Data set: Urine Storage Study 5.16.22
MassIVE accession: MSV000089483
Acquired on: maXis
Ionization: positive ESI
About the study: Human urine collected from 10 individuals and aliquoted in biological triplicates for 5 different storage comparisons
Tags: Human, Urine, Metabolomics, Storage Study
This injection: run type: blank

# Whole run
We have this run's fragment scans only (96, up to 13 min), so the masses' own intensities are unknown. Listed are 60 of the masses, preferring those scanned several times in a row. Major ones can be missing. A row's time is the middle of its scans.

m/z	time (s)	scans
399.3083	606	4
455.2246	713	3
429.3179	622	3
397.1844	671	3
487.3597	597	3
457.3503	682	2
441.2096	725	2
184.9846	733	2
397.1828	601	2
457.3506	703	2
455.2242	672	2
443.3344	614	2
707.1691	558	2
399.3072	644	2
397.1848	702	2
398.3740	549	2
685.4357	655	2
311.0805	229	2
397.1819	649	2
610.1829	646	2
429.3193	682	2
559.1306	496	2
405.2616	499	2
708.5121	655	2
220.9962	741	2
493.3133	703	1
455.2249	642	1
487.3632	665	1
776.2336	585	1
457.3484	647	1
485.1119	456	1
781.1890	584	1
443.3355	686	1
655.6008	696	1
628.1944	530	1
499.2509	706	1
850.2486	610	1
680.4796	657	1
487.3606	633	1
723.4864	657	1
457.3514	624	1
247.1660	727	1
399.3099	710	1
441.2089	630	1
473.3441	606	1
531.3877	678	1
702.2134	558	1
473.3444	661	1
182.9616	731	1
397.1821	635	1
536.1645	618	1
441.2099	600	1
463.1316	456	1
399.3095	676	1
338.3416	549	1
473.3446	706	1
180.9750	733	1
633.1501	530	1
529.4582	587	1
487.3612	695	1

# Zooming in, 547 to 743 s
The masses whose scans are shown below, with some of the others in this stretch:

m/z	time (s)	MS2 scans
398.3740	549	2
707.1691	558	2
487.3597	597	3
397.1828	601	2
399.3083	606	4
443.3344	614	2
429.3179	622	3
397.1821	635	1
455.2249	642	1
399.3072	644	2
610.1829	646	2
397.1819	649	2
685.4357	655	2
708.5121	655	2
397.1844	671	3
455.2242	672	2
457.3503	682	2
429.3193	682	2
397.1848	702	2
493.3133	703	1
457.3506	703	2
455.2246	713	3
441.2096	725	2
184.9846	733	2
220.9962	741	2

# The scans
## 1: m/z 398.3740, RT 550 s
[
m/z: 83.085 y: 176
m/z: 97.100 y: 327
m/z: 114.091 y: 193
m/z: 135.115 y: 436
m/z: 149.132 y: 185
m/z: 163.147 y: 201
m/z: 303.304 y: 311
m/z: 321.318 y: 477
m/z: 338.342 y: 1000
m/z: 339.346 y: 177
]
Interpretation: By mass alone: 97.100 C7H13+, 83.085 C6H11+.

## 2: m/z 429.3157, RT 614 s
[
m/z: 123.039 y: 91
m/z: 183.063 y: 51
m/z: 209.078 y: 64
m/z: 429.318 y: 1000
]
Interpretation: Ion formula probably C22H46NaO6+. Confidence 0.69.

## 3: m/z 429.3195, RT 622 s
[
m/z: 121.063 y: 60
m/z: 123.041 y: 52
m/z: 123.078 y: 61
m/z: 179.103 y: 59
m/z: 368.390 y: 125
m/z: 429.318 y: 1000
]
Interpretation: Ion formula probably C24H45O6+. A better scan would help confirm this.

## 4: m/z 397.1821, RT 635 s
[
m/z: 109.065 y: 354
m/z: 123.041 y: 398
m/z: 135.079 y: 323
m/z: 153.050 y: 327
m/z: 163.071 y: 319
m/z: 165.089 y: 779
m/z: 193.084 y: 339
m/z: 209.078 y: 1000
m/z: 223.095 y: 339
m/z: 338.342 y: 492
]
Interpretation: C18H30NaO8+; most likely C18H30O8 as [M+Na]+. No structure assigned. A better scan would help confirm this. Confidence 0.84.
Peaks: 109.065 C7H9O+; 165.089 C8H14NaO2+; 193.084 C9H14NaO3+; 209.078 C9H14NaO4+ (loss of C9H16O4)

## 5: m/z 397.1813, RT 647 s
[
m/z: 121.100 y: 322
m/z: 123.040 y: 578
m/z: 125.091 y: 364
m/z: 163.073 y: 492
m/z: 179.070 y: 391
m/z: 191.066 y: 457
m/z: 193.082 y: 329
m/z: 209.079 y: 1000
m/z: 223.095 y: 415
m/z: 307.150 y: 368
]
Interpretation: Ion formula probably C18H30NaO8+. A better scan would help confirm this. Confidence 0.67.
Peaks: 163.073 C8H12NaO2+; 179.070 C10H11O3+; 191.066 C9H12NaO3+; 193.082 C9H14NaO3+; 307.150 C15H24NaO5+ (loss of C3H6O3)

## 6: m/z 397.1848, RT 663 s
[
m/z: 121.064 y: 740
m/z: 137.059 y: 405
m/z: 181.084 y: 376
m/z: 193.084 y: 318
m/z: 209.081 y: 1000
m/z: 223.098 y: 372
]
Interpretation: Ion formula probably C20H29O8+. A better scan would help confirm this. Confidence 0.70.
Peaks: 121.064 C8H9O+; 137.059 C8H9O2+; 181.084 C10H13O3+; 193.084 C11H13O3+; 209.081 C11H13O4+ (loss of C9H16O4); 223.098 C12H15O4+ (loss of C8H14O4)

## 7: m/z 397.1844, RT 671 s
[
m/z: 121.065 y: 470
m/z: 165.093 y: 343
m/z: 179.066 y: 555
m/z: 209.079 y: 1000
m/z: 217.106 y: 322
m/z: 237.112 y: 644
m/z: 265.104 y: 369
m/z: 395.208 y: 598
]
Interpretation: Ion formula probably C18H30NaO8+. A better scan would help confirm this. Confidence 0.70.
Candidates for C18H30O8 [M+Na]+, with the chance of each: tetraethyl hexane-1,1,6,6-tetracarboxylate, CCOC(=O)C(CCCCC(C(=O)OCC)C(=O)OCC)C(=O)OCC, p=0.27; something else, p=0.73
Peaks: 121.065 C8H9O+; 179.066 C8H12NaO3+; 217.106 C10H17O5+ (loss of C8H13NaO3); 265.104 C12H18NaO5+ (loss of C6H12O3)

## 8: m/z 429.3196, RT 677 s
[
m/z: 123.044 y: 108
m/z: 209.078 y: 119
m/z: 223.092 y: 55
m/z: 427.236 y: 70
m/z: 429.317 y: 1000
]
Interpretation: Ion formula probably C24H45O6+. A better scan would help confirm this.

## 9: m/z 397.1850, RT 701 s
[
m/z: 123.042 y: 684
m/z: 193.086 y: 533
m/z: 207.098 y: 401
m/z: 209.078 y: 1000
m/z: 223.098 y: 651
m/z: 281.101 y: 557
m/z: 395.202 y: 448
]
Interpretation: C18H30NaO8+; most likely C18H30O8 as [M+Na]+. No structure assigned. A better scan would help confirm this. Confidence 0.89.
Peaks: 193.086 C11H13O3+; 207.098 C10H16NaO3+ (loss of C8H14O5); 209.078 C9H14NaO4+ (loss of C9H16O4); 223.098 C12H15O4+; 281.101 C12H18NaO6+ (loss of C6H12O2)

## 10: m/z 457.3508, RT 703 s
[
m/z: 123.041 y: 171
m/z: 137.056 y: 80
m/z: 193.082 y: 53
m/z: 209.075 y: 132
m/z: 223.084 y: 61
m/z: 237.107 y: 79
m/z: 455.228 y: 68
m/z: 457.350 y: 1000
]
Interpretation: Ion formula probably C26H49O6+. A better scan would help confirm this.

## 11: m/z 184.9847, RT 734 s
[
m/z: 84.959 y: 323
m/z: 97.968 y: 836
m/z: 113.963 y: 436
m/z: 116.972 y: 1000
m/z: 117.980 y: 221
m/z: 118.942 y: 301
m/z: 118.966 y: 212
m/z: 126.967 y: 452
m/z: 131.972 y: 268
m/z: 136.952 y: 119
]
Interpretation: Likely inorganic or metal-containing ion. Confidence 0.80.

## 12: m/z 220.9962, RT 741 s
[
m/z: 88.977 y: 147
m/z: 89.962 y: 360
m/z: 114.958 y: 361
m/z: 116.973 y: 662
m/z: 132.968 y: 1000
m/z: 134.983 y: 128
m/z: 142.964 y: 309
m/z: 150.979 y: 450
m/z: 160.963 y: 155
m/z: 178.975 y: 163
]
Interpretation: Likely inorganic or metal-containing ion. Confidence 0.80.

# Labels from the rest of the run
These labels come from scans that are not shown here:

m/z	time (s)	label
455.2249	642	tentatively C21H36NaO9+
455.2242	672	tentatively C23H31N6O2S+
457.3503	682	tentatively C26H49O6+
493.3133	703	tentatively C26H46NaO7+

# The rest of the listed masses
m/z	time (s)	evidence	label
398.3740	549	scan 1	unlabelled
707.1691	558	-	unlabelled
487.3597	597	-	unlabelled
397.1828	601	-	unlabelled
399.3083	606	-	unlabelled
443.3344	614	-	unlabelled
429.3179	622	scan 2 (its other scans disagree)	tentatively C22H46NaO6+
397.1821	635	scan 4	probably C18H30O8 [M+Na]+
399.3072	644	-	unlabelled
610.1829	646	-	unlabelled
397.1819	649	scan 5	tentatively C18H30NaO8+
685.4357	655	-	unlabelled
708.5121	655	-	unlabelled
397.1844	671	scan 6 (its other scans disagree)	tentatively C20H29O8+
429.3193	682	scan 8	tentatively C24H45O6+
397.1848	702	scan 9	probably C18H30O8 [M+Na]+
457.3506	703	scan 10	tentatively C26H49O6+
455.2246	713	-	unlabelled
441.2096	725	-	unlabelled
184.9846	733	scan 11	probably an inorganic or metal-containing ion
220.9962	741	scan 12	probably an inorganic or metal-containing ion